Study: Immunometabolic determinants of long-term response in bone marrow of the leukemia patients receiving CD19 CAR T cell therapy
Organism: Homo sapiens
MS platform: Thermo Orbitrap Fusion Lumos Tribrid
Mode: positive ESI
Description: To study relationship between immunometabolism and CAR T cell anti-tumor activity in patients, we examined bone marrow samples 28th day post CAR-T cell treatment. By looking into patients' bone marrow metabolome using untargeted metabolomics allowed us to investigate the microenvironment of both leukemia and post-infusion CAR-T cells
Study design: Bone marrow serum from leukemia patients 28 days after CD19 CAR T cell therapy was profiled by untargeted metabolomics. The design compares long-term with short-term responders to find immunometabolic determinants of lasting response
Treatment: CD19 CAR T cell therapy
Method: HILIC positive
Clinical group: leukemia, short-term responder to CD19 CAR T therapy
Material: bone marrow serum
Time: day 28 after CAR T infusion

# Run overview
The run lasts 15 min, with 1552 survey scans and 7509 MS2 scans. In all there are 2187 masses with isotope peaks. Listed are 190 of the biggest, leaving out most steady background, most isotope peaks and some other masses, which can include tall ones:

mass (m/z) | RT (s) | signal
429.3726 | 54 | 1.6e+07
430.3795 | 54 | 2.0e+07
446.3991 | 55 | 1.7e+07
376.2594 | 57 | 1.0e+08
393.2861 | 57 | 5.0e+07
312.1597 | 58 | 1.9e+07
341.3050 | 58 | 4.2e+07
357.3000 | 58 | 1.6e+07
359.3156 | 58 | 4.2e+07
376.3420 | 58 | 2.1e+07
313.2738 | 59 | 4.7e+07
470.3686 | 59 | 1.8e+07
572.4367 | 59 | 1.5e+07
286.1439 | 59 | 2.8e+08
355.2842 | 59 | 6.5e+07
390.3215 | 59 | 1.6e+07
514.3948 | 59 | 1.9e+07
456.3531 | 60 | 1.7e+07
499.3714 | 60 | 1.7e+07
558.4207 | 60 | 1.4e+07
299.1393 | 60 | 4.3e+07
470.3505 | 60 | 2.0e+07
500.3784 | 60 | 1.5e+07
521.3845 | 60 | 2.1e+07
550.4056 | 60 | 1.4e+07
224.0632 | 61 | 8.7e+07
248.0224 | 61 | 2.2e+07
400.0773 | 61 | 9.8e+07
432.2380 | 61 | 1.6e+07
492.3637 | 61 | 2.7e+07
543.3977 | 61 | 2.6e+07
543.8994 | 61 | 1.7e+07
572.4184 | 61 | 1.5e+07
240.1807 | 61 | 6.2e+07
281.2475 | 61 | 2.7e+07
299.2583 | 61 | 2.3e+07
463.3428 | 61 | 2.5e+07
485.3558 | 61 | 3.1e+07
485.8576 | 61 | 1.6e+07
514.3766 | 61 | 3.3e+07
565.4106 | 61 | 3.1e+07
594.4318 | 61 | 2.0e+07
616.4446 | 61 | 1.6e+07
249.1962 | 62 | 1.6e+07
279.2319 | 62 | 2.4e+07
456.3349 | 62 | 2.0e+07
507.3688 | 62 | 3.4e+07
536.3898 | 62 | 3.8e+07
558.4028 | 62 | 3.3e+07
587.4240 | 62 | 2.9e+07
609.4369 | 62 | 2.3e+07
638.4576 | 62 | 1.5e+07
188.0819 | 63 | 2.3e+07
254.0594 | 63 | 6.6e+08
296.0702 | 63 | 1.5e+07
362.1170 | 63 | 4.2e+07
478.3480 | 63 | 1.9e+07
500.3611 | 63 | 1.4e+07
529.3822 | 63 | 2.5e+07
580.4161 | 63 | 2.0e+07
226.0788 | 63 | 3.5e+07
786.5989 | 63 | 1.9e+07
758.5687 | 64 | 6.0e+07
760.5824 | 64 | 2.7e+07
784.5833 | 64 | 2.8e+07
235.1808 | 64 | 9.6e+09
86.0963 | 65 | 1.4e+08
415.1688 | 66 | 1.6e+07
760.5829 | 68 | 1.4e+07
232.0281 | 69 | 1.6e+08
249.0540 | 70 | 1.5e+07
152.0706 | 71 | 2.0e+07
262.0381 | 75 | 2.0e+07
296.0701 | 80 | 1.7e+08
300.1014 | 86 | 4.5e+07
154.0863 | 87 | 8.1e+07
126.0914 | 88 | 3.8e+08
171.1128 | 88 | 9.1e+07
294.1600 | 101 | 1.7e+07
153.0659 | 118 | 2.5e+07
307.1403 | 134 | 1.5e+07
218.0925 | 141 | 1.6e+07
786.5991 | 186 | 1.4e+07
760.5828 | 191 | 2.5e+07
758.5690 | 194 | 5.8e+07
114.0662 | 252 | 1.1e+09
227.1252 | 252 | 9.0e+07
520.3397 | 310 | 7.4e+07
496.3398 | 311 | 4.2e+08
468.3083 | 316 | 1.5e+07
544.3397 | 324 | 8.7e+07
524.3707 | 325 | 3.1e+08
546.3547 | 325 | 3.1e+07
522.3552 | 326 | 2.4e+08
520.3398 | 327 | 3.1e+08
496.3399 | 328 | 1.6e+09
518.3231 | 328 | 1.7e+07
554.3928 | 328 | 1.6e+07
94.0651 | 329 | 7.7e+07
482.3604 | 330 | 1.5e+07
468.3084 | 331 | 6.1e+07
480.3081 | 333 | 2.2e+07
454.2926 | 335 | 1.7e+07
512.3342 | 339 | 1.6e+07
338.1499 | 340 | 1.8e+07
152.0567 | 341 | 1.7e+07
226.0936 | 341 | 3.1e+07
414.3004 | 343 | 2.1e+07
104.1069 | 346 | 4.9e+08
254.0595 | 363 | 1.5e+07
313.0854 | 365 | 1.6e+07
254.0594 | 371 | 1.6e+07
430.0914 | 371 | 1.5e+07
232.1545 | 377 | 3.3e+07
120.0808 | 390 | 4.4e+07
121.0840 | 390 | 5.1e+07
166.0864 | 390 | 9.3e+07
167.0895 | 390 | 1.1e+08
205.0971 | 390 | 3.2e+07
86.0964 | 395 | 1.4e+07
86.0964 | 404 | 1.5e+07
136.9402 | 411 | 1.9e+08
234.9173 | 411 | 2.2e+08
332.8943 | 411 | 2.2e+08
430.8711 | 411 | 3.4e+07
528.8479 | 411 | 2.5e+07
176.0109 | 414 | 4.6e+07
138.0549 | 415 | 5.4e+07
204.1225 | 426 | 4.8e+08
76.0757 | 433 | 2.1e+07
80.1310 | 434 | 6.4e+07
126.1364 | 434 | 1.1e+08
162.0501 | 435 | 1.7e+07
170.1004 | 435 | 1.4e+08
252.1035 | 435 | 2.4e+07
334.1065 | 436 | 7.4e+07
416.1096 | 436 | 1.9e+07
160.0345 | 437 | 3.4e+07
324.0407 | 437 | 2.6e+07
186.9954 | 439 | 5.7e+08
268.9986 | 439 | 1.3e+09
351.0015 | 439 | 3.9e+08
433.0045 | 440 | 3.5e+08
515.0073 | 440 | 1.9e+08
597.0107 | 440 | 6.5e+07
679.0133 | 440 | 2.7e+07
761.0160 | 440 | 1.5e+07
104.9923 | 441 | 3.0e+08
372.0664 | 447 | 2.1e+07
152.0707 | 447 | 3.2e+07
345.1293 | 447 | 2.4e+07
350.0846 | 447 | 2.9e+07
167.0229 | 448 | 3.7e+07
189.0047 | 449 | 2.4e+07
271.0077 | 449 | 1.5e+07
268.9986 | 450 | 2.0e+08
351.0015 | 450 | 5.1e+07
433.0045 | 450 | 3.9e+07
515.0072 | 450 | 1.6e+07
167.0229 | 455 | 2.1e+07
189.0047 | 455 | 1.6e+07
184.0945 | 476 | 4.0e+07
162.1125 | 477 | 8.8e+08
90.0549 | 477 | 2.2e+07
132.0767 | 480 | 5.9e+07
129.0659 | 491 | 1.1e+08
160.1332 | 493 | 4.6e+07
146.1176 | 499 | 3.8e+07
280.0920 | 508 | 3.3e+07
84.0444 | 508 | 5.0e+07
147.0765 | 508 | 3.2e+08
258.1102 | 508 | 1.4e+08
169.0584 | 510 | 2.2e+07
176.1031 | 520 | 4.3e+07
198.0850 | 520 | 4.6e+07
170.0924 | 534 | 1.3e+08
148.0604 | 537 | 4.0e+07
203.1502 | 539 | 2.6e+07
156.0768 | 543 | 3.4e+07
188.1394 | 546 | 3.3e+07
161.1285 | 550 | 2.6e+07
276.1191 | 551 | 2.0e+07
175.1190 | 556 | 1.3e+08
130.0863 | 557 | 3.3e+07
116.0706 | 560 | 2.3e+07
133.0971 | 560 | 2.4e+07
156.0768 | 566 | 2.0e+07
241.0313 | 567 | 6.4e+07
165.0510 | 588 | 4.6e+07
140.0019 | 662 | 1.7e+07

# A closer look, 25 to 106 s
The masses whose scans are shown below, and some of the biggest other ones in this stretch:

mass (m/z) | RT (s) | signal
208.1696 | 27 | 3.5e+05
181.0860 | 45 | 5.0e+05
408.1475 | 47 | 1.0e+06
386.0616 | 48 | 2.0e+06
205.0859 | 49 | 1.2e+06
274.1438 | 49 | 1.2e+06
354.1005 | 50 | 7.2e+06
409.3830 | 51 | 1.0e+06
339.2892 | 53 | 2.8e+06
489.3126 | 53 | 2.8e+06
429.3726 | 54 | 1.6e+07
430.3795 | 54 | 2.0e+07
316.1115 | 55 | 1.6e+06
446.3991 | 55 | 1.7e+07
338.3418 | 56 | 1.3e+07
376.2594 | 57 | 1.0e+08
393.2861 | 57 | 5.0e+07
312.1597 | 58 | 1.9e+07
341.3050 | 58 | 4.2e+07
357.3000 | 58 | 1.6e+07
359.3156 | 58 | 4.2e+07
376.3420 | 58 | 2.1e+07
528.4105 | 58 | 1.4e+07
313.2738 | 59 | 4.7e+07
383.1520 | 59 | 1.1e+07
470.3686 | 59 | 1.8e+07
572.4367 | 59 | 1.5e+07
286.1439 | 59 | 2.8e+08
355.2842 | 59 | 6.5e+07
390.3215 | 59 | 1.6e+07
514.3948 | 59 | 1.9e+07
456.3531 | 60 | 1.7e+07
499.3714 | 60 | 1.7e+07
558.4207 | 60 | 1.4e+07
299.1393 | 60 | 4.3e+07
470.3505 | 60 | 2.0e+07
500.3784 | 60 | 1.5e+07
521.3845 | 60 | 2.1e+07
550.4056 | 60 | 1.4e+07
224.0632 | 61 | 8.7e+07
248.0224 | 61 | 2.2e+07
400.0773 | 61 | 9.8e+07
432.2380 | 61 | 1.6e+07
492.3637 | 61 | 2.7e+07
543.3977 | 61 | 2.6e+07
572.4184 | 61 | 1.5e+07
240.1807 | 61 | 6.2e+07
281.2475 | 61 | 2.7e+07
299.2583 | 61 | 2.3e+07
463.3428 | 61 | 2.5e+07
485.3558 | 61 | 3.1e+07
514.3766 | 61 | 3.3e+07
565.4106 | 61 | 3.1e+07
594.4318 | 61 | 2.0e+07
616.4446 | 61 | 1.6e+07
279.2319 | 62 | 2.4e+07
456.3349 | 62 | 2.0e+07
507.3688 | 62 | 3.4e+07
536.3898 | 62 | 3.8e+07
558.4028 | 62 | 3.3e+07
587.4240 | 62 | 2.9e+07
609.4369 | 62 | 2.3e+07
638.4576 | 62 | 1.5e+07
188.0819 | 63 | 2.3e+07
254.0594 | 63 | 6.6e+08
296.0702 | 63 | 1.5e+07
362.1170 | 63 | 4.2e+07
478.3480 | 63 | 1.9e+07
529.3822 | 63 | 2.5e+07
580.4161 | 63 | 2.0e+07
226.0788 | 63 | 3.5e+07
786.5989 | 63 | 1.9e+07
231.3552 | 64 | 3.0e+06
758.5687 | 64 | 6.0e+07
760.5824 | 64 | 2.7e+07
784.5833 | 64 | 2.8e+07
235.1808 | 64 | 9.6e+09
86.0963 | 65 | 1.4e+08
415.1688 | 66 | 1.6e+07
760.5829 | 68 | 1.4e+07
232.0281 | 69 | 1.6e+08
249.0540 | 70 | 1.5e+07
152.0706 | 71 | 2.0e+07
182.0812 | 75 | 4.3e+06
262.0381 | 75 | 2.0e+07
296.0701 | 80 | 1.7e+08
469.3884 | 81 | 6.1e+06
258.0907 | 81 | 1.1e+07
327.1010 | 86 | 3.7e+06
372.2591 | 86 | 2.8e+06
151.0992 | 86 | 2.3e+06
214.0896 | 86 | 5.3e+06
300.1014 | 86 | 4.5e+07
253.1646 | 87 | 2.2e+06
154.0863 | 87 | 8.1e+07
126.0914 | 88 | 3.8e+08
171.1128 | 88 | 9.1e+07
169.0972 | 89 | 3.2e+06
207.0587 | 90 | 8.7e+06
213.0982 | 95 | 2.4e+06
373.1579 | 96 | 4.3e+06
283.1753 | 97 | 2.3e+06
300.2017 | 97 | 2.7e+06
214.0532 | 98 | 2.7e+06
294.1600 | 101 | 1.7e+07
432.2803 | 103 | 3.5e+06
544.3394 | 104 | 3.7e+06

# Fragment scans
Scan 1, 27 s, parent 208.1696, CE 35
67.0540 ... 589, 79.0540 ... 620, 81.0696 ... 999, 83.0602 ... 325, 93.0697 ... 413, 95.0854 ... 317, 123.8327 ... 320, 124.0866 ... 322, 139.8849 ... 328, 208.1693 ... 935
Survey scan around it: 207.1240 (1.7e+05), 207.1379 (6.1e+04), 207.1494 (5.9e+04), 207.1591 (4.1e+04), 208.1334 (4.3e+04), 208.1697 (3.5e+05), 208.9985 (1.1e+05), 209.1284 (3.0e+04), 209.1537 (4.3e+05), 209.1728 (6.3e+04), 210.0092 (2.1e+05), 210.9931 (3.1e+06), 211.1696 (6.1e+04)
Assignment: Best ion formula, uncertain: C13H22NO+. Estimated probability 0.84.
Fragment ions: 208.1693 precursor; 95.0854 C7H11+; 93.0697 C7H9+; 81.0696 C6H9+; 79.0540 C6H7+; 67.0540 C5H7+

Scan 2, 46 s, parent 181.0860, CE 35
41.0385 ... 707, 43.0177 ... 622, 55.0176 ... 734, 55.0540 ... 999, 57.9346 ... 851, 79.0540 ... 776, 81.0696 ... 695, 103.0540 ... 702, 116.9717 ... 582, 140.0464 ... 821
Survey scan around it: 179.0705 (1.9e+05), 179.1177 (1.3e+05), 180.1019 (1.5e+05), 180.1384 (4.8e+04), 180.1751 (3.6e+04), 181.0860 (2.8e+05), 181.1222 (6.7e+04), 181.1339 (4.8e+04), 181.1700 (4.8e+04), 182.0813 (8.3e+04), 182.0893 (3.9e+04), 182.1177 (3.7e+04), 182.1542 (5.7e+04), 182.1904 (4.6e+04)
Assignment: Likely formula C10H12O3 ([M+H]+, ion C10H13O3+). Estimated probability 0.93.
Fragment ions: 140.0464 C7H8O3+•; 103.0540 C8H7+ (C2H6O3 lost); 81.0696 C6H9+; 79.0540 C6H7+; 55.0540 C4H7+; 55.0176 C3H3O+; 43.0177 C2H3O+; 41.0385 C3H5+

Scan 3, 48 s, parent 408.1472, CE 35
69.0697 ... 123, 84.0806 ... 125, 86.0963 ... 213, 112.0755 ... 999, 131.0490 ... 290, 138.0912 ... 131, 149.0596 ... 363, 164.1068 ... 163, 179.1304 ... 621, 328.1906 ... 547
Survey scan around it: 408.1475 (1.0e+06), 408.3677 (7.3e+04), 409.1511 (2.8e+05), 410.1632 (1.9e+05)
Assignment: Formula candidates: C20H26NO6S+ 0.71. If right, neutral C20H25NO6S, [M+H]+. Under C20H26NO6S+: assigned ions: 328.1906 C20H26NO3+, 164.1068 C10H14NO+, 149.0596 C9H9O2+, 138.0912 C8H12NO+, 131.0490 C9H7O+, 112.0755 C6H10NO+, 86.0963 C5H12N+, 84.0806 C5H10N+, 69.0697 C5H9+. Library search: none.

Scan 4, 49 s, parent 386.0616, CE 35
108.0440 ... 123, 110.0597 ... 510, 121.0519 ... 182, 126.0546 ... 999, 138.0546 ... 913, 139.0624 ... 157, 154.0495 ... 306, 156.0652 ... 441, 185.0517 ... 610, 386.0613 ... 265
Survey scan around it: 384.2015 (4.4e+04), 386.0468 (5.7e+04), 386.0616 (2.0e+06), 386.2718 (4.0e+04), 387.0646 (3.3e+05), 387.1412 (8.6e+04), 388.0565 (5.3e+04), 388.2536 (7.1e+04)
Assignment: Likely formula C15H13F2N3O5S ([M+H]+, ion C15H14F2N3O5S+). Estimated probability 0.95. Likely class: Benzimidazoles.
Ranked candidates for C15H13F2N3O5S [M+H]+: COc1c(CS(=O)(=O)c2nc3ccc(OC(F)F)cc3[nH]2)[nH]ccc1=O (in silico), p=0.18; something else, p=0.82
Fragment ions: 386.0613 precursor; 185.0517 C8H7F2N2O+; 139.0624 C7H9NO2+•; 138.0546 C7H8NO2+; 126.0546 C6H8NO2+; 121.0519 C7H7NO+•; 110.0597 C6H8NO+; 108.0440 C6H6NO+

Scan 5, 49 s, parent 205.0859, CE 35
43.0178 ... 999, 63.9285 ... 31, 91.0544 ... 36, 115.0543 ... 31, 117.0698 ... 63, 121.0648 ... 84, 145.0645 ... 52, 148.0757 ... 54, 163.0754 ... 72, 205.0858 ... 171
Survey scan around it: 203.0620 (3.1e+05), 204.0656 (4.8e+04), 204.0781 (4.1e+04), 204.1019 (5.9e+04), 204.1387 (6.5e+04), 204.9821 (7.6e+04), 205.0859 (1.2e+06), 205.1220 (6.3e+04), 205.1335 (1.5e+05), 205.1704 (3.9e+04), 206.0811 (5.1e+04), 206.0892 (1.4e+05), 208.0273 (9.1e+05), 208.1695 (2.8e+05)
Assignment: Ion formula C12H13O3+; adduct and structure open. Estimated probability 0.95.
Ranked candidates for C12H12O3 [M+H]+: 1-(3,5-diacetylphenyl)ethanone, CC(=O)c1cc(C(C)=O)cc(C(C)=O)c1, p=0.17; something else, p=0.83
Fragment ions: 205.0858 precursor; 163.0754 C10H11O2+ (C2H2O lost); 145.0645 C10H9O+ (C2H4O2 lost); 121.0648 C8H9O+ (C4H4O2 lost); 117.0698 C9H9+ (C3H4O3 lost); 43.0178 C2H3O+

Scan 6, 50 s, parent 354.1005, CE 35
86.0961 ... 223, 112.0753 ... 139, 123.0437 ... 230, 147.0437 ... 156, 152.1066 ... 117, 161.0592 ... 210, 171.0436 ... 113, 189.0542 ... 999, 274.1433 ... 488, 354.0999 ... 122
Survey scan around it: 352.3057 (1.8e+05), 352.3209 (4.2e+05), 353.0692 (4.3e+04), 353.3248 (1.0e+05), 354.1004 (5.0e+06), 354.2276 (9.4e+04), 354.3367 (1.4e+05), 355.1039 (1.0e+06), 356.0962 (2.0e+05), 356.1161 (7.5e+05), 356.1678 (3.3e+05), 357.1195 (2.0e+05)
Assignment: Likely formula C16H19NO6S ([M+H]+, ion C16H20NO6S+). Estimated probability 0.99.
Ranked candidates for C16H19NO6S [M+H]+: O=C(C=CC=Cc1ccc(O)c(OS(=O)(=O)O)c1)N1CCCCC1 (in silico), p=0.08; O=C(C=CC=Cc1ccc(OS(=O)(=O)O)c(O)c1)N1CCCCC1 (in silico), p=0.07; something else, p=0.85
Fragment ions: 354.0999 precursor; 274.1433 C16H20NO3+ (SO3 lost); 189.0542 C11H9O3+; 171.0436 C11H7O2+; 161.0592 C10H9O2+; 152.1066 C9H14NO+; 147.0437 C9H7O2+; 123.0437 C7H7O2+; 112.0753 C6H10NO+; 86.0961 C5H12N+

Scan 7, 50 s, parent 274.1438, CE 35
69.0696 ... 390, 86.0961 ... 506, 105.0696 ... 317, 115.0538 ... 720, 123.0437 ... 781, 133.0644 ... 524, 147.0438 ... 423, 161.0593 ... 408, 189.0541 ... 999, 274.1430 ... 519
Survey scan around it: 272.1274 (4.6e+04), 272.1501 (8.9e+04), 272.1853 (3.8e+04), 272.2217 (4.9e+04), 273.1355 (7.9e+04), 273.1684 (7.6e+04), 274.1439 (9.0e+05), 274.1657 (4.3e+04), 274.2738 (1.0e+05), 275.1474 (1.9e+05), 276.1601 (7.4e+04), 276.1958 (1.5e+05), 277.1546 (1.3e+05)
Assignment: Comes out with scan 6, whose fragments include this mass, so it may be a piece broken off in the ion source. From this scan alone: Ion formula C16H20NO3+; adduct and structure open. Estimated probability 1.00.
Fragment ions: 274.1430 precursor; 189.0541 C11H9O3+ (C5H11N lost); 161.0593 C10H9O2+; 147.0438 C9H7O2+; 133.0644 C9H9O+; 123.0437 C7H7O2+; 115.0538 C9H7+; 105.0696 C8H9+; 86.0961 C5H12N+; 69.0696 C5H9+

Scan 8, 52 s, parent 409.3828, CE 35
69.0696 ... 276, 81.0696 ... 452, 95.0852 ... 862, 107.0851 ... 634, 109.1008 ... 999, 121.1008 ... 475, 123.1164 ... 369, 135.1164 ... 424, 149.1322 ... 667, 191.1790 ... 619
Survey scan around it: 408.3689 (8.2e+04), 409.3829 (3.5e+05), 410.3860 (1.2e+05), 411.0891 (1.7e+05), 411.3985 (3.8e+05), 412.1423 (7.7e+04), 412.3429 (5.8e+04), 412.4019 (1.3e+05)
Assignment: Ion formula C30H49+; adduct and structure open. Estimated probability 1.00.
Fragment ions: 191.1790 C14H23+; 149.1322 C11H17+; 135.1164 C10H15+; 123.1164 C9H15+; 121.1008 C9H13+; 109.1008 C8H13+; 107.0851 C8H11+; 95.0852 C7H11+; 81.0696 C6H9+; 69.0696 C5H9+

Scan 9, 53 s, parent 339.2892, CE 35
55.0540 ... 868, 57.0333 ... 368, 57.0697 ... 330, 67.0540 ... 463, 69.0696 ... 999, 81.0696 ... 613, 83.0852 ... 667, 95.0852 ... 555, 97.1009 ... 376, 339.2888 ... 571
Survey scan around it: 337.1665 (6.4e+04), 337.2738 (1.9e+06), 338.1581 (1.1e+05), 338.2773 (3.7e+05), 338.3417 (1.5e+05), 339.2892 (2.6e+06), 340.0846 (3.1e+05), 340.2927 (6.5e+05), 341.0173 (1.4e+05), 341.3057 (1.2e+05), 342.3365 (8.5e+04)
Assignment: Likely formula C21H40O4 ([M+H-H2O]+, ion C21H39O3+). Estimated probability 0.97. Likely class: Glycerolipids.
Fragment ions: 339.2888 precursor; 97.1009 C7H13+; 95.0852 C7H11+; 83.0852 C6H11+; 81.0696 C6H9+; 69.0696 C5H9+; 67.0540 C5H7+; 57.0697 C4H9+; 57.0333 C3H5O+; 55.0540 C4H7+

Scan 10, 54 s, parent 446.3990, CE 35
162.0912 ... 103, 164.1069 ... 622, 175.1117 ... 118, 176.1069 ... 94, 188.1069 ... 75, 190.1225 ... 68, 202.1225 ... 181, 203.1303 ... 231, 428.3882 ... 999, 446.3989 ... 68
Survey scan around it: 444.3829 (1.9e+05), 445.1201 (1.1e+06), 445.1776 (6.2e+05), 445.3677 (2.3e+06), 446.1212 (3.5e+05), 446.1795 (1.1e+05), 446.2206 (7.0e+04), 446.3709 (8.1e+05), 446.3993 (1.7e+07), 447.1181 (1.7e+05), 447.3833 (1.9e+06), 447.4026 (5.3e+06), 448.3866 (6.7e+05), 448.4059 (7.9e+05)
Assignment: Ion formula C29H52NO2+; adduct and structure open. Estimated probability 0.91. Likely class: Prenol lipids.
Ranked candidates for C29H51NO2 [M+H]+: Cc1c(C)c2c(c(C)c1NO)CCC(C)(CCCC(C)CCCC(C)CCCC(C)C)O2, p=0.18; something else, p=0.82
Fragment ions: 446.3989 precursor; 428.3882 C29H50NO+ (H2O lost); 203.1303 C13H17NO+•; 202.1225 C13H16NO+; 190.1225 C12H16NO+; 188.1069 C12H14NO+; 176.1069 C11H14NO+; 175.1117 C12H15O+; 164.1069 C10H14NO+; 162.0912 C10H12NO+

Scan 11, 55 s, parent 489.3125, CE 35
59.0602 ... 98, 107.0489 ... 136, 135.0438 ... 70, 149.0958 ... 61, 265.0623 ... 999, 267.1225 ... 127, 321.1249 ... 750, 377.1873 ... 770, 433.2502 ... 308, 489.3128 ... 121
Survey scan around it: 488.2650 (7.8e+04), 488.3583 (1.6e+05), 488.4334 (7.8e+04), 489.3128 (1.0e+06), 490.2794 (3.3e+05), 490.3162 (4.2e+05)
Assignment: Likely formula C29H45O4P ([M+H]+, ion C29H46O4P+). Estimated probability 0.80.
Fragment ions: 489.3128 precursor; 433.2502 C25H38O4P+ (C4H8 lost); 377.1873 C21H30O4P+; 321.1249 C17H22O4P+; 265.0623 C13H14O4P+; 149.0958 C10H13O+; 107.0489 C7H7O+

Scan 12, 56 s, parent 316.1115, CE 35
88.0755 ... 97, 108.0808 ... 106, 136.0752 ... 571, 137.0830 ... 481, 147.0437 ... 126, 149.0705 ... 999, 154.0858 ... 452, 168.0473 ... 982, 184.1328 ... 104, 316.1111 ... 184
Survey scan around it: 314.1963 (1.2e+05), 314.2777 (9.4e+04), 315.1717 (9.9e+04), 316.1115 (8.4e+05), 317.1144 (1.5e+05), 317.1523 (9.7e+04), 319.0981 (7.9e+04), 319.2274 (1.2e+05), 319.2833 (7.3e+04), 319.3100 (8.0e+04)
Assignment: C16H17N3O2S, seen as [M+H]+; assigned to Omeprazole 4-desmethylthioether, COc1ccc2nc(SCc3[nH]cc(C)c(=O)c3C)[nH]c2c1. Estimated probability 0.90. Likely class: Benzimidazoles.
Ranked candidates for C16H17N3O2S [M+H]+: Omeprazole 4-desmethylthioether, COc1ccc2nc(SCc3[nH]cc(C)c(=O)c3C)[nH]c2c1, p=0.90; something else, p=0.10
Fragment ions: 316.1111 precursor; 168.0473 C8H10NOS+; 154.0858 C8H12NO2+; 149.0705 C8H9N2O+; 147.0437 C9H7O2+; 137.0830 C8H11NO+•; 136.0752 C8H10NO+; 108.0808 C7H10N+; 88.0755 C4H10NO+

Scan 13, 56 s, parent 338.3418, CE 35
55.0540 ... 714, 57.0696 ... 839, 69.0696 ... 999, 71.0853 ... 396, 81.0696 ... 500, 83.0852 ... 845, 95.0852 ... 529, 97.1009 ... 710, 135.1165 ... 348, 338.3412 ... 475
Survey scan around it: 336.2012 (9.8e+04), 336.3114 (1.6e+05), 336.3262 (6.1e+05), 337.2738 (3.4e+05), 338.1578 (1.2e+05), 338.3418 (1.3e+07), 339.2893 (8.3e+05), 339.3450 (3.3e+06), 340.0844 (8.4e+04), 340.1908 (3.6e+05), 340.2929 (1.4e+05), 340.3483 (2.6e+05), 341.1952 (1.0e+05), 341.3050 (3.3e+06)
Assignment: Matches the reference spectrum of FA 22:1 amide: C22H43NO, ion [M+H]+. Double-bond position and branching are not determined. (fatty acid amide).
Fragment ions: 338.3412 precursor; 135.1165 C10H15+; 97.1009 C7H13+; 95.0852 C7H11+; 83.0852 C6H11+; 81.0696 C6H9+; 71.0853 C5H11+; 69.0696 C5H9+; 57.0696 C4H9+; 55.0540 C4H7+

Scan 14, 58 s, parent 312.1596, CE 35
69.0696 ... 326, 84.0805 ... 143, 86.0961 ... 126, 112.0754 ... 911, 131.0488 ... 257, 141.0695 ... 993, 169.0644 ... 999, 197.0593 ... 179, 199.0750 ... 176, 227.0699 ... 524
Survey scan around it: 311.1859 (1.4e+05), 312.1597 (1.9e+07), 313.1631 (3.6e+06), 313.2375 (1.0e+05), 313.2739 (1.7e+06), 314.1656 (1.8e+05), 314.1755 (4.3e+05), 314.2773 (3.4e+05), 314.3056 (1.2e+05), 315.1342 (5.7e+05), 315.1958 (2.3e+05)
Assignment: Level 3: related to the [M+H]+ ion of Piperine, O=C(C=CC=Cc1ccc2c(c1)OCO2)N1CCCCC1, with +C2H2 (+26.0157 Da). Likely C19H21NO3, observed as [M+H]+. Suggests C2H2 more (two carbons and a double bond). Treat the relationship as a lead only.
Fragment ions: 227.0699 C14H11O3+ (C5H11N lost); 199.0750 C13H11O2+; 197.0593 C13H9O2+; 169.0644 C12H9O+; 141.0695 C11H9+; 131.0488 C9H7O+; 112.0754 C6H10NO+; 86.0961 C5H12N+; 84.0805 C5H10N+; 69.0696 C5H9+

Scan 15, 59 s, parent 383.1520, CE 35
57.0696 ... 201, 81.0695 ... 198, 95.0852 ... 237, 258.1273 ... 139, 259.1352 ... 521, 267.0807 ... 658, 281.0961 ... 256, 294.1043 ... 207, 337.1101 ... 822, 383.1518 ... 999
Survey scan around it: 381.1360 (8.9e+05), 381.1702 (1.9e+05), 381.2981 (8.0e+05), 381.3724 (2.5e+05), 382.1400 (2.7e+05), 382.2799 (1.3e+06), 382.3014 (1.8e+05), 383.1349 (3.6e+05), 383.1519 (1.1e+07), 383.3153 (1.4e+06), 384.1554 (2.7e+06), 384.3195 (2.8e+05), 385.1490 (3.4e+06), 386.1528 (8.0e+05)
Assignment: Likely formula C22H23ClN2O2 ([M+H]+, ion C22H24ClN2O2+). Estimated probability 0.94. Likely class: Benzazepines.
Fragment ions: 383.1518 precursor; 337.1101 C20H18ClN2O+ (C2H6O lost); 294.1043 C19H17ClN+ (C3H7NO2 lost); 281.0961 C18H16ClN+•; 267.0807 C17H14ClN+•; 259.1352 C19H17N+•; 258.1273 C19H16N+; 95.0852 C7H11+; 81.0695 C6H9+; 57.0696 C4H9+

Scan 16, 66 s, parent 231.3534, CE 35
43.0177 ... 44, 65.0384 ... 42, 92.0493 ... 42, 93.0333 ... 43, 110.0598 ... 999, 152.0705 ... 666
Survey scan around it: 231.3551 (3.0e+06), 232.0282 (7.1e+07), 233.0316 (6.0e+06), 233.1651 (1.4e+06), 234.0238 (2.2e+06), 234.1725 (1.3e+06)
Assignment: No formula scored well. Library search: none. The spectrum may be mixed.

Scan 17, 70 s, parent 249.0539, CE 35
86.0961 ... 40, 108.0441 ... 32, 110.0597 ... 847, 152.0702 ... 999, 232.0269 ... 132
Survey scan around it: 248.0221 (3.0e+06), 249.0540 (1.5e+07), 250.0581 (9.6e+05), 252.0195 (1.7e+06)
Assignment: Tentatively Paracetamol sulfate, CC(=O)Nc1ccc(OS(=O)(=O)O)cc1 (C8H9NO5S, [M+NH4]+). Estimated probability 0.69. Likely class: Organic sulfuric acids and derivatives.
Ranked candidates for C8H9NO5S [M+NH4]+: Paracetamol sulfate, CC(=O)Nc1ccc(OS(=O)(=O)O)cc1, p=0.69; something else, p=0.31
Fragment ions: 232.0269 C8H10NO5S+ (NH3 lost); 152.0702 C8H10NO2+ (H3NO3S lost); 110.0597 C6H8NO+; 86.0961 C5H12N+

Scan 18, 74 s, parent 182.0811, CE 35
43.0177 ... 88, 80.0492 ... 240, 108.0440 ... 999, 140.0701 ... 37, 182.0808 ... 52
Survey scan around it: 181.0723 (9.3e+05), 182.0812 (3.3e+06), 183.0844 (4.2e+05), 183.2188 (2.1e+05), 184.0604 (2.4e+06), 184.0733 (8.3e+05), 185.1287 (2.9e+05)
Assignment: Best ion formula, uncertain: C9H12NO3+. This spectrum alone may not be enough to confirm it. Estimated probability 0.67.
Fragment ions: 182.0808 precursor; 108.0440 C6H6NO+ (C3H6O2 lost); 80.0492 C5H6N+; 43.0177 C2H3O+

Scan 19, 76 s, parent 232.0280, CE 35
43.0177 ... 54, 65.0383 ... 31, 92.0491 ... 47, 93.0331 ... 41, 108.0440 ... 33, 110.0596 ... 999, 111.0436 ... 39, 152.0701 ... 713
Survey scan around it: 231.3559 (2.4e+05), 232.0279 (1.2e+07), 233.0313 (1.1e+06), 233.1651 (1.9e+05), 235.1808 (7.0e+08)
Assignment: Elutes with scan 17, and the two masses fit one molecule, C8H9NO5S, as [M+NH4]+ there and [M+H]+ here. Level 2: Paracetamol sulfate | C8H9NO5S | [M+H]+ | CC(=O)Nc1ccc(OS(=O)(=O)O)cc1 Stereochemistry is not determined.
Fragment ions: 152.0701 C8H10NO2+ (SO3 lost); 111.0436 C6H7O2+; 110.0596 C6H8NO+; 108.0440 C6H6NO+; 93.0331 C6H5O+; 92.0491 C6H6N+; 65.0383 C5H5+

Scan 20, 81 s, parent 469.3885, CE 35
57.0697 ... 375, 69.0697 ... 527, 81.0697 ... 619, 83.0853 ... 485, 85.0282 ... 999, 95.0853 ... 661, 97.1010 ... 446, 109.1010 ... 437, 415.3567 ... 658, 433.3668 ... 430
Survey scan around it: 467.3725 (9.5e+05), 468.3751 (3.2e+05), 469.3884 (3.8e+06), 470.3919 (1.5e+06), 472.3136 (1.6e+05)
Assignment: C28H53O5+ fits the precursor's mass; [M+H]+ of C28H52O5. Structure not assigned.
Fragment ions: 433.3668 C28H49O3+ (2 H2O lost); 415.3567 C28H47O2+ (3 H2O lost); 109.1010 C8H13+; 97.1010 C7H13+; 95.0853 C7H11+; 85.0282 C4H5O2+; 83.0853 C6H11+; 81.0697 C6H9+; 69.0697 C5H9+; 57.0697 C4H9+

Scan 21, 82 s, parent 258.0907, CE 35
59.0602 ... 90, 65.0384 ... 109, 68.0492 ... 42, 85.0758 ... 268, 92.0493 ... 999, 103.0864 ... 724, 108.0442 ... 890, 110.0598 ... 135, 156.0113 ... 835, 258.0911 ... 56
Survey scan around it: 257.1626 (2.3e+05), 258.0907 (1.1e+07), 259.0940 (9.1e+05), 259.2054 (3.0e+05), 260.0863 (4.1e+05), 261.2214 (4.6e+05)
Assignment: Likely formula C10H15N3O3S ([M+H]+, ion C10H16N3O3S+). Estimated probability 0.97. Likely class: Benzene and substituted derivatives.
Fragment ions: 258.0911 precursor; 156.0113 C6H6NO2S+; 110.0598 C6H8NO+; 108.0442 C6H6NO+; 103.0864 C4H11N2O+; 92.0493 C6H6N+; 85.0758 C4H9N2+; 68.0492 C4H6N+; 65.0384 C5H5+; 59.0602 C2H7N2+

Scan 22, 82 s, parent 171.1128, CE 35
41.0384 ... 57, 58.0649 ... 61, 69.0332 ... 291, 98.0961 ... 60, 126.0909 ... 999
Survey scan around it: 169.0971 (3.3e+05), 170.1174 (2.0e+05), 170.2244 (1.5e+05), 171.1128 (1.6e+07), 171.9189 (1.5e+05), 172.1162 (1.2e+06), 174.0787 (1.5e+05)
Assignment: Levetiracetam, C8H14N2O2, [M+H]+, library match (level 2). SMILES CCC(C(N)=O)N1CCCC1=O. Class: Carboxylic acids and derivatives.
Fragment ions: 126.0909 C7H12NO+ (CH3NO lost); 98.0961 C6H12N+ (C2H3NO2 lost); 69.0332 C4H5O+; 58.0649 C3H8N+; 41.0384 C3H5+

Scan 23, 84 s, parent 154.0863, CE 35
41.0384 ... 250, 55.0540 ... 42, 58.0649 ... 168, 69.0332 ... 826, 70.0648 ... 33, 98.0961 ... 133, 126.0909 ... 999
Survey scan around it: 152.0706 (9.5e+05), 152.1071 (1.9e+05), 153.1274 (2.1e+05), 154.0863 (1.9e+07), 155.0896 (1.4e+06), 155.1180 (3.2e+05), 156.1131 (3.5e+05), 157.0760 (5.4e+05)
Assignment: Appears at about the same time as scan 22, and together they fit one molecule, C8H14N2O2, as [M+H]+ there and [M+H-NH3]+ here. The ion is then C8H12NO2+.
Fragment ions: 126.0909 C7H12NO+ (CO lost); 98.0961 C6H12N+ (C2O2 lost); 69.0332 C4H5O+ (C4H7NO lost); 58.0649 C3H8N+ (C5H4O2 lost); 55.0540 C4H7+ (C4H5NO2 lost); 41.0384 C3H5+

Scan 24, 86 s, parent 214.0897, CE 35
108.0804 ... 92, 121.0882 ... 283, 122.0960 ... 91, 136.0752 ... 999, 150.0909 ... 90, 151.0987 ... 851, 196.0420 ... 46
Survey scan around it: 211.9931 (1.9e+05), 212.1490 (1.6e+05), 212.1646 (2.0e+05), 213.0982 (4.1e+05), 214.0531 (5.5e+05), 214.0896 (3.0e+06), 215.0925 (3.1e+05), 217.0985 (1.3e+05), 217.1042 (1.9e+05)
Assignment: Likely formula C10H15NO2S ([M+H]+, ion C10H16NO2S+). Estimated probability 0.97.
Ranked candidates for C10H15NO2S [M+H]+: 4-methoxy-3,5-dimethyl-2-(methylsulfinylmethyl)pyridine, COc1c(C)cnc(CS(C)=O)c1C, p=0.27; something else, p=0.73
Fragment ions: 151.0987 C9H13NO+•; 150.0909 C9H12NO+ (CH4OS lost); 136.0752 C8H10NO+ (C2H6OS lost); 122.0960 C8H12N+ (C2H4O2S lost); 121.0882 C8H11N+•; 108.0804 C7H10N+

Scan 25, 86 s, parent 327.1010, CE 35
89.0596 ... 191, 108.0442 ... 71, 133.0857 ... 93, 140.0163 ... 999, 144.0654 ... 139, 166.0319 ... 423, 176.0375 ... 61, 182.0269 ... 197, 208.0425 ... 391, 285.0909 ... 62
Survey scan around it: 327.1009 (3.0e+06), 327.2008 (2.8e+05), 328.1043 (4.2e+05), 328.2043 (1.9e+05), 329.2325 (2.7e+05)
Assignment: Likely formula C14H18N2O5S ([M+H]+, ion C14H19N2O5S+). Estimated probability 0.97. Likely class: Carboxylic acids and derivatives.
Ranked candidates for C14H18N2O5S [M+H]+: COC(=O)C(CSc1cc(NC(C)=O)ccc1O)NC(C)=O (in silico), p=0.22; something else, p=0.78
Fragment ions: 208.0425 C10H10NO2S+; 182.0269 C8H8NO2S+; 176.0375 C6H10NO3S+; 166.0319 C8H8NOS+; 144.0654 C6H10NO3+; 140.0163 C6H6NOS+; 133.0857 C6H13O3+; 108.0442 C6H6NO+; 89.0596 C4H9O2+

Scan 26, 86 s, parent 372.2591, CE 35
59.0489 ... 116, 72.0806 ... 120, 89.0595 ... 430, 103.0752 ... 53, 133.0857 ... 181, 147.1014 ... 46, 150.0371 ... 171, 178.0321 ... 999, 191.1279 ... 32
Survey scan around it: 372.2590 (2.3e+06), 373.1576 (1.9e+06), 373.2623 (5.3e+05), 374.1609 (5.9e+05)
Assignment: Ion formula C16H38NO8+; adduct and structure open. A better scan would help confirm this.

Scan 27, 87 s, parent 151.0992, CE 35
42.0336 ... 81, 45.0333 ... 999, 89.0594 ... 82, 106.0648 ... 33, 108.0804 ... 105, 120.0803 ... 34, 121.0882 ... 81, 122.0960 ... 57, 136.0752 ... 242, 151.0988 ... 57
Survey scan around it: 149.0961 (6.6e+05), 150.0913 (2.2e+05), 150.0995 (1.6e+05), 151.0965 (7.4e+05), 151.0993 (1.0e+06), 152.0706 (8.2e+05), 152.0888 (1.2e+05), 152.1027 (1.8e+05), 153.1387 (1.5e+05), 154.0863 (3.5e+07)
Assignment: Elutes with scan 24, whose fragments include this mass, so it may be a piece formed before the scan. Without that clue: Low-mass fragments fit 136.0752 C8H10NO+, 122.0960 C8H12N+, 108.0804 C7H10N+, 42.0336 C2H4N+. Commonly read as 136.0752 (tyrosine immonium), though other structures fit. No formula scored well. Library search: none.

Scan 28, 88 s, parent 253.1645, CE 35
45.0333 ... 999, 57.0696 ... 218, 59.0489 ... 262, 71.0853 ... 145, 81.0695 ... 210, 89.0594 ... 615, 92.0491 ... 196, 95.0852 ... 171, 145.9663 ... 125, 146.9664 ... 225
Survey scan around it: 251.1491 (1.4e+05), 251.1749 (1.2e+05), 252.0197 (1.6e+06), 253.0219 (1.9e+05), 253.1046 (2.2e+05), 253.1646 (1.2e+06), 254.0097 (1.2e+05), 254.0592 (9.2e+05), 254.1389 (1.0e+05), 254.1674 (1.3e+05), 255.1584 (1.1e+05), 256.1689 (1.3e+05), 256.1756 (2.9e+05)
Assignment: Likely formula C11H24O6 ([M+H]+, ion C11H25O6+). Estimated probability 0.96. Likely class: Organooxygen compounds.
Fragment ions: 95.0852 C7H11+; 89.0594 C4H9O2+; 81.0695 C6H9+; 71.0853 C5H11+; 59.0489 C3H7O+; 57.0696 C4H9+; 45.0333 C2H5O+

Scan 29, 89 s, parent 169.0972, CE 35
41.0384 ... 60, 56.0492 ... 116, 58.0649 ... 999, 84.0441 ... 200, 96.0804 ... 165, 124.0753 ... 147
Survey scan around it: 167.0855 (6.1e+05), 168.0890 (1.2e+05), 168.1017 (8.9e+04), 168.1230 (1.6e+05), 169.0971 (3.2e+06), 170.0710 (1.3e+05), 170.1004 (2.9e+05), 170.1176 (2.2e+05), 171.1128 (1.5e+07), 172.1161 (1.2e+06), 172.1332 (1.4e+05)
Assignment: Likely formula C8H12N2O2 ([M+H]+, ion C8H13N2O2+). Estimated probability 0.78.
Fragment ions: 124.0753 C7H10NO+ (CH3NO lost); 96.0804 C6H10N+ (C2H3NO2 lost); 84.0441 C4H6NO+ (C4H7NO lost); 58.0649 C3H8N+; 56.0492 C3H6N+; 41.0384 C3H5+

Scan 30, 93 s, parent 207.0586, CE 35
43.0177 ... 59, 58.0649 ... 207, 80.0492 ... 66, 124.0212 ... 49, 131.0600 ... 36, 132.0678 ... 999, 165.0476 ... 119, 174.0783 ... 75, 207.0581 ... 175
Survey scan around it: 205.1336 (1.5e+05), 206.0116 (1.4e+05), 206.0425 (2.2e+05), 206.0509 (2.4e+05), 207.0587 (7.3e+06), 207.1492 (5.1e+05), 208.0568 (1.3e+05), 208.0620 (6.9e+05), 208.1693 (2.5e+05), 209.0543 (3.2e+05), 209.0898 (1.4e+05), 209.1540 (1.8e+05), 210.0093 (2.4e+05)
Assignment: Likely formula C10H10N2OS ([M+H]+, ion C10H11N2OS+). Estimated probability 0.92.
Fragment ions: 207.0581 precursor; 165.0476 C8H9N2S+ (C2H2O lost); 132.0678 C8H8N2+•; 124.0212 C6H6NS+ (C4H5NO lost); 80.0492 C5H6N+; 43.0177 C2H3O+

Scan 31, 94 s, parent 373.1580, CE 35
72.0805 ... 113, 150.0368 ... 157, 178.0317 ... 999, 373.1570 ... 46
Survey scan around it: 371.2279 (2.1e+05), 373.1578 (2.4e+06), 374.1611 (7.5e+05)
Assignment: Tentatively Desacetyldiltiazem, COc1ccc(C2Sc3ccccc3N(CCN(C)C)C(=O)C2O)cc1 (C20H24N2O3S, [M+H]+). Estimated probability 0.59. Likely class: Benzothiazepines.
Ranked candidates for C20H24N2O3S [M+H]+: Desacetyldiltiazem, COc1ccc(C2Sc3ccccc3N(CCN(C)C)C(=O)C2O)cc1, p=0.59; something else, p=0.41
Fragment ions: 373.1570 precursor; 178.0317 C9H8NOS+; 150.0368 C8H8NS+; 72.0805 C4H10N+

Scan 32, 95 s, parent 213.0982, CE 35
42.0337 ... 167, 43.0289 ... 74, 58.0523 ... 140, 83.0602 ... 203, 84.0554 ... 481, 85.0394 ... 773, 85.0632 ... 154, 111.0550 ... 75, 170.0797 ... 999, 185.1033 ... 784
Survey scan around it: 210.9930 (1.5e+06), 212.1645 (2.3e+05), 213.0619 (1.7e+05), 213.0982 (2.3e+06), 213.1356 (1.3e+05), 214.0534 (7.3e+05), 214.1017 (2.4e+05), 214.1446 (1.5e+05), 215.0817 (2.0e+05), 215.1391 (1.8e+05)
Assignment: Likely formula C8H12N4O3 ([M+H]+, ion C8H13N4O3+). This spectrum alone may not be enough to confirm it. Estimated probability 0.70.
Ranked candidates for C8H12N4O3 [M+H]+: CN(C=O)c1c(N)n(C)c(=O)n(C)c1=O, p=0.51; something else, p=0.49
Fragment ions: 185.1033 C7H13N4O2+ (CO lost); 111.0550 C5H7N2O+; 85.0394 C3H5N2O+; 84.0554 C3H6N3+; 83.0602 C4H7N2+; 42.0337 C2H4N+

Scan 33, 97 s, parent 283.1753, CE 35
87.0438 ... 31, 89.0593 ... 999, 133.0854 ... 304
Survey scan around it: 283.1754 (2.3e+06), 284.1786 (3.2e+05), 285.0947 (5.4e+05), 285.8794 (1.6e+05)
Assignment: Likely Hexaethylene glycol, OCCOCCOCCOCCOCCOCCO or a close isomer (C12H26O7, [M+H]+). Estimated probability 0.80. Likely class: Organooxygen compounds.
Ranked candidates for C12H26O7 [M+H]+: Hexaethylene glycol, OCCOCCOCCOCCOCCOCCO, p=0.41; something else, p=0.59
Fragment ions: 133.0854 C6H13O3+; 89.0593 C4H9O2+

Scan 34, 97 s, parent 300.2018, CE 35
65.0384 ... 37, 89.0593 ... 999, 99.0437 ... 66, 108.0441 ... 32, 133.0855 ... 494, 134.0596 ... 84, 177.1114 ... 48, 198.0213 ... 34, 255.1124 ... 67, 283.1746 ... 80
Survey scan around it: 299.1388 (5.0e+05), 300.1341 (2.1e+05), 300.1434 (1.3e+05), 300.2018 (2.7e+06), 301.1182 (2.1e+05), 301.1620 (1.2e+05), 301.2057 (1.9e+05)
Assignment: Appears at about the same time as scan 33, and together they fit one molecule, C12H26O7, as [M+H]+ there and [M+NH4]+ here. [M+NH4]+ of C12H26O7: Hexaethylene glycol, OCCOCCOCCOCCOCCOCCO, or an isomer much like it. Estimated probability 0.91. Likely class: Organooxygen compounds.
Ranked candidates for C12H26O7 [M+NH4]+: Hexaethylene glycol, OCCOCCOCCOCCOCCOCCO, p=0.45; something else, p=0.55
Fragment ions: 283.1746 C12H27O7+ (NH3 lost); 133.0855 C6H13O3+; 99.0437 C5H7O2+; 89.0593 C4H9O2+

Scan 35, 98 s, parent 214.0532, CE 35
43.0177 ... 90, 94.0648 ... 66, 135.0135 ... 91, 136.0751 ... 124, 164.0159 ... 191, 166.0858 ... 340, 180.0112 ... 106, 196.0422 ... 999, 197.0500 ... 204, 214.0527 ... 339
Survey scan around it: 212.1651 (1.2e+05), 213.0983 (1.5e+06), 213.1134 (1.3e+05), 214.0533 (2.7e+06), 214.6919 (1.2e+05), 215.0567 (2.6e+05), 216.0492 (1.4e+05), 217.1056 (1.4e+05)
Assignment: Ion formula C9H12NO3S+; adduct and structure open. Estimated probability 0.98.
Fragment ions: 214.0527 precursor; 197.0500 C9H11NO2S+•; 196.0422 C9H10NO2S+ (H2O lost); 180.0112 C8H6NO2S+; 166.0858 C9H12NO2+ (OS lost); 164.0159 C8H6NOS+; 136.0751 C8H10NO+ (CH2O2S lost); 94.0648 C6H8N+; 43.0177 C2H3O+

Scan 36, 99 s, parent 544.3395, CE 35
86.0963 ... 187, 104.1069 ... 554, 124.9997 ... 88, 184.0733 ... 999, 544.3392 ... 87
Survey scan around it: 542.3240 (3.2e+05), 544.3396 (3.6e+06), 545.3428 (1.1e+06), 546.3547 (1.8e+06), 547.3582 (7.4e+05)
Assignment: Ion formula C26H52NNaO7P+; adduct and structure open. Another ion of the same compound would help confirm this. Estimated probability 0.91.
Fragment ions: 544.3392 precursor; 104.1069 C5H14NO+; 86.0963 C5H12N+

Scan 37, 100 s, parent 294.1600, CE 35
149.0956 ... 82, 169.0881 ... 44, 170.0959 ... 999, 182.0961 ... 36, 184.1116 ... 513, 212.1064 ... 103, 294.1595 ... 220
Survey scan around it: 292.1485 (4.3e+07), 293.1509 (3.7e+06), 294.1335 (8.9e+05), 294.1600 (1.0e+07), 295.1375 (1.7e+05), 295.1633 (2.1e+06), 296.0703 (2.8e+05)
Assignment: [M+H]+ of ondansetron (C18H19N3O); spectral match. c1ccc2c(c1)c1c(n2C)CCC(Cn2ccnc2C)C1=O Stereochemistry is not determined.
Fragment ions: 294.1595 precursor; 212.1064 C14H14NO+ (C4H6N2 lost); 184.1116 C13H14N+; 182.0961 C13H12N+; 170.0959 C12H12N+

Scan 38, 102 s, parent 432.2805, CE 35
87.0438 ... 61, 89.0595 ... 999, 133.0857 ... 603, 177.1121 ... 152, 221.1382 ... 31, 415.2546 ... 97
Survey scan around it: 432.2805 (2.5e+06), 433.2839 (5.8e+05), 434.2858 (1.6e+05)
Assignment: [M+NH4]+ of C18H38O10: Nonaethylene glycol, OCCOCCOCCOCCOCCOCCOCCOCCOCCO, or an isomer much like it. Estimated probability 0.94.
Ranked candidates for C18H38O10 [M+NH4]+: Nonaethylene glycol, OCCOCCOCCOCCOCCOCCOCCOCCOCCO, p=0.44; something else, p=0.56
Fragment ions: 177.1121 C8H17O4+; 133.0857 C6H13O3+; 89.0595 C4H9O2+; 87.0438 C4H7O2+

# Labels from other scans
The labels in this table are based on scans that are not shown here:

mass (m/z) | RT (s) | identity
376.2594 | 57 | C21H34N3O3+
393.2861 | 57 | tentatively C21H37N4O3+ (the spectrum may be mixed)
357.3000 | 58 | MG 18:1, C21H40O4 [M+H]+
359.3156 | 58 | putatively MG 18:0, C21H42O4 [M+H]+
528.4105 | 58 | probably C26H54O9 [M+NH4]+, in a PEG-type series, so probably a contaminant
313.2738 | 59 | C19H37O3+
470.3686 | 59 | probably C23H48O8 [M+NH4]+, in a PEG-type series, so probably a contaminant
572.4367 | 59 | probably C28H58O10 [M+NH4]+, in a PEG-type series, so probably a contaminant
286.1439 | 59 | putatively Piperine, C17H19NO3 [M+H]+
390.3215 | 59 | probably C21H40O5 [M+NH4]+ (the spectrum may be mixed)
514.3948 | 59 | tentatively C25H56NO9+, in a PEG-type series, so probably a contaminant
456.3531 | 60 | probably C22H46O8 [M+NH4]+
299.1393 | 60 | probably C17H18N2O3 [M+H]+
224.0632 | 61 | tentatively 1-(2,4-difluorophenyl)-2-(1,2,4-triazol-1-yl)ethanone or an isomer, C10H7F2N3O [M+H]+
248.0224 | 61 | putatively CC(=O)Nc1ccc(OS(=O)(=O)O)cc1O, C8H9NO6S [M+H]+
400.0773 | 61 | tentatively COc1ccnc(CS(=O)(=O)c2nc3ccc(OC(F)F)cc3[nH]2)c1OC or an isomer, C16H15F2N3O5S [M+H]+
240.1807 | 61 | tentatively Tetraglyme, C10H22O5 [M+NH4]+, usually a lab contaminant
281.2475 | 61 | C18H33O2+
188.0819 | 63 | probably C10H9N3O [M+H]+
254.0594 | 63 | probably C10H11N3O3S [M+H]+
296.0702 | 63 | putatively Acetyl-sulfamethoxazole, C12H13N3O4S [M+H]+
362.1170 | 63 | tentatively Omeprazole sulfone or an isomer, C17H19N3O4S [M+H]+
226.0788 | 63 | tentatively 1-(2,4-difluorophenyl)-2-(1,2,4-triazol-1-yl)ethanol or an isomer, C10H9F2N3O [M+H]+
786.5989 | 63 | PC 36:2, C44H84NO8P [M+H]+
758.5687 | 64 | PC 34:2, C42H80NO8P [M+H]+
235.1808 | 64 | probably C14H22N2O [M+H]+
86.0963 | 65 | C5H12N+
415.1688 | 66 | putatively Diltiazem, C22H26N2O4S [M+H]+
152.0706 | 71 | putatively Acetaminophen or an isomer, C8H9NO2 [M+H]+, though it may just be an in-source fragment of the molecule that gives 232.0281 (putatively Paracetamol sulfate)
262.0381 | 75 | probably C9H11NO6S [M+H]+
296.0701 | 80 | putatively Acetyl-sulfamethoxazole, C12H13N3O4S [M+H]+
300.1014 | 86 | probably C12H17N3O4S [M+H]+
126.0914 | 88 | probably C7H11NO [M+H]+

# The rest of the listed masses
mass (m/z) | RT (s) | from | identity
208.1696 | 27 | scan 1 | tentatively C13H22NO+
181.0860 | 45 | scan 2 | probably C10H12O3 [M+H]+
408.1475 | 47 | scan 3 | unknown
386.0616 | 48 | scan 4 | probably C15H13F2N3O5S [M+H]+
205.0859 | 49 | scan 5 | C12H13O3+
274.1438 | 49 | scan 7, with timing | C16H20NO3+, probably an in-source fragment of the molecule that gives 354.1005 (C16H19NO6S)
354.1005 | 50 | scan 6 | probably C16H19NO6S [M+H]+
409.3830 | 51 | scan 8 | C30H49+
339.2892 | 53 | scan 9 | probably C21H40O4 [M+H-H2O]+
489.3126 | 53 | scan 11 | probably C29H45O4P [M+H]+
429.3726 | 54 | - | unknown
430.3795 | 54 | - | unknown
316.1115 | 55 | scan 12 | Omeprazole 4-desmethylthioether, C16H17N3O2S [M+H]+
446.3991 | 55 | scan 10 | C29H52NO2+
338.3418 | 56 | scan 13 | putatively FA 22:1 amide, C22H43NO [M+H]+, usually a lab contaminant
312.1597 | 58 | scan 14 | probably C19H21NO3 [M+H]+
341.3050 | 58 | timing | probably [M+H-H2O]+ of the molecule that gives 359.3156 (putatively MG 18:0)
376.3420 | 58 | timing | probably [M+NH4]+ of the molecule that gives 359.3156 (putatively MG 18:0)
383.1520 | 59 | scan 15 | probably C22H23ClN2O2 [M+H]+
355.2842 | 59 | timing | probably [M+H-H2O]+ of the molecule that gives 390.3215 (C21H40O5)
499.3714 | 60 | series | likely an ethoxylated polymer, in a series 44.026 Da apart in neutral mass
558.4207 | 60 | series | likely an ethoxylated polymer, in a series 44.026 Da apart in neutral mass
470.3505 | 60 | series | likely an ethoxylated polymer, in a series 44.026 Da apart in neutral mass
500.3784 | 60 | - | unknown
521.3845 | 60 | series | likely an ethoxylated polymer, in a series 44.026 Da apart in neutral mass
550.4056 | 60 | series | likely an ethoxylated polymer, in a series 44.026 Da apart in neutral mass
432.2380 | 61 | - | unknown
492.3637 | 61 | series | likely an ethoxylated polymer, in a series 44.026 Da apart in neutral mass
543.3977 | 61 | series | likely an ethoxylated polymer, in a series 44.026 Da apart in neutral mass
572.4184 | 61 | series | likely an ethoxylated polymer, in a series 44.026 Da apart in neutral mass
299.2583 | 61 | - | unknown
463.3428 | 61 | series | likely an ethoxylated polymer, in a series 44.026 Da apart in neutral mass
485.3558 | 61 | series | likely an ethoxylated polymer, in a series 44.026 Da apart in neutral mass
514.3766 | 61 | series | likely an ethoxylated polymer, in a series 44.026 Da apart in neutral mass
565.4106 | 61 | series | likely an ethoxylated polymer, in a series 44.026 Da apart in neutral mass
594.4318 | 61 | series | likely an ethoxylated polymer, in a series 44.026 Da apart in neutral mass
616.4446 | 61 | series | likely an ethoxylated polymer, in a series 44.026 Da apart in neutral mass
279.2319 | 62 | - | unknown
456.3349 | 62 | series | likely an ethoxylated polymer, in a series 44.026 Da apart in neutral mass
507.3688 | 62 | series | likely an ethoxylated polymer, in a series 44.026 Da apart in neutral mass
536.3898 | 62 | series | likely an ethoxylated polymer, in a series 44.026 Da apart in neutral mass
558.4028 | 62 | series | likely an ethoxylated polymer, in a series 44.026 Da apart in neutral mass
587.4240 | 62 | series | likely an ethoxylated polymer, in a series 44.026 Da apart in neutral mass
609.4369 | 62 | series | likely an ethoxylated polymer, in a series 44.026 Da apart in neutral mass
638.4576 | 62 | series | likely an ethoxylated polymer, in a series 44.026 Da apart in neutral mass
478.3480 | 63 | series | likely an ethoxylated polymer, in a series 44.026 Da apart in neutral mass
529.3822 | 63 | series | likely an ethoxylated polymer, in a series 44.026 Da apart in neutral mass
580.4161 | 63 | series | likely an ethoxylated polymer, in a series 44.026 Da apart in neutral mass
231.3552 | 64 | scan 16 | unknown
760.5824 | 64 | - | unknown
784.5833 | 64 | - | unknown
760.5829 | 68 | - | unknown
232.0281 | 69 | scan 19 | putatively Paracetamol sulfate, C8H9NO5S [M+H]+
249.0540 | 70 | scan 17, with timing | probably [M+NH4]+ of the molecule that gives 232.0281 (putatively Paracetamol sulfate)
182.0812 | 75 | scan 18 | tentatively C9H12NO3+
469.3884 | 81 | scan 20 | probably C28H52O5 [M+H]+
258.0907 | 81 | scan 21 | probably C10H15N3O3S [M+H]+
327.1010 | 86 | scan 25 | probably C14H18N2O5S [M+H]+
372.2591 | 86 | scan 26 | probably C16H38NO8+, in a PEG-type series, so probably a contaminant
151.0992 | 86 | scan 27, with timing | probably an in-source fragment of the molecule that gives 214.0896 (C10H15NO2S)
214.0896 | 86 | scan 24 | probably C10H15NO2S [M+H]+
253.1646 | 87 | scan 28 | probably C11H24O6 [M+H]+
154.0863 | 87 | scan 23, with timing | probably [M+H-NH3]+ of the molecule that gives 171.1128 (putatively Levetiracetam)
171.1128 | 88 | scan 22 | putatively Levetiracetam, C8H14N2O2 [M+H]+
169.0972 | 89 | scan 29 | probably C8H12N2O2 [M+H]+
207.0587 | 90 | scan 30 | probably C10H10N2OS [M+H]+
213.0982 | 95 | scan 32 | probably C8H12N4O3 [M+H]+
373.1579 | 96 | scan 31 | tentatively Desacetyldiltiazem, C20H24N2O3S [M+H]+
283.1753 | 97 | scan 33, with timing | probably [M+H]+ of the molecule that gives 300.2017 (Hexaethylene glycol or an isomer), usually a lab contaminant
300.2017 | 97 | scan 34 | Hexaethylene glycol or an isomer, C12H26O7 [M+NH4]+, usually a lab contaminant
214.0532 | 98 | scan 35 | C9H12NO3S+
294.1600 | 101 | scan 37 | putatively ondansetron, C18H19N3O [M+H]+
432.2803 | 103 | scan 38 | Nonaethylene glycol or an isomer, C18H38O10 [M+NH4]+, usually a lab contaminant
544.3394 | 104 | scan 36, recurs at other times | probably C26H52NNaO7P+ (perhaps background, or a peak's tail)

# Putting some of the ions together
- At 50 s, 2 masses probably come from one molecule, C16H19NO6S: 354.1005 [M+H]+ and 274.1438 fragment.
- At 58 s, 3 masses probably come from one molecule, putatively MG 18:0 (C21H42O4): 359.3156 [M+H]+, 376.3420 [M+NH4]+ and 341.3050 [M+H-H2O]+.
- At 59 s, 2 masses probably come from one molecule, C21H40O5: 390.3215 [M+NH4]+ and 355.2842 [M+H-H2O]+.
- At 69 s, 2 masses probably come from one molecule, putatively Paracetamol sulfate (C8H9NO5S): 232.0281 [M+H]+ and 249.0540 [M+NH4]+.
- At 86 s, 2 masses probably come from one molecule, C10H15NO2S: 214.0896 [M+H]+ and 151.0992 fragment.
- At 88 s, 2 masses probably come from one molecule, putatively Levetiracetam (C8H14N2O2): 171.1128 [M+H]+ and 154.0863 [M+H-NH3]+.
- At 97 s, 2 masses probably come from one molecule, Hexaethylene glycol or an isomer (C12H26O7), usually a lab contaminant: 300.2017 [M+NH4]+ and 283.1753 [M+H]+.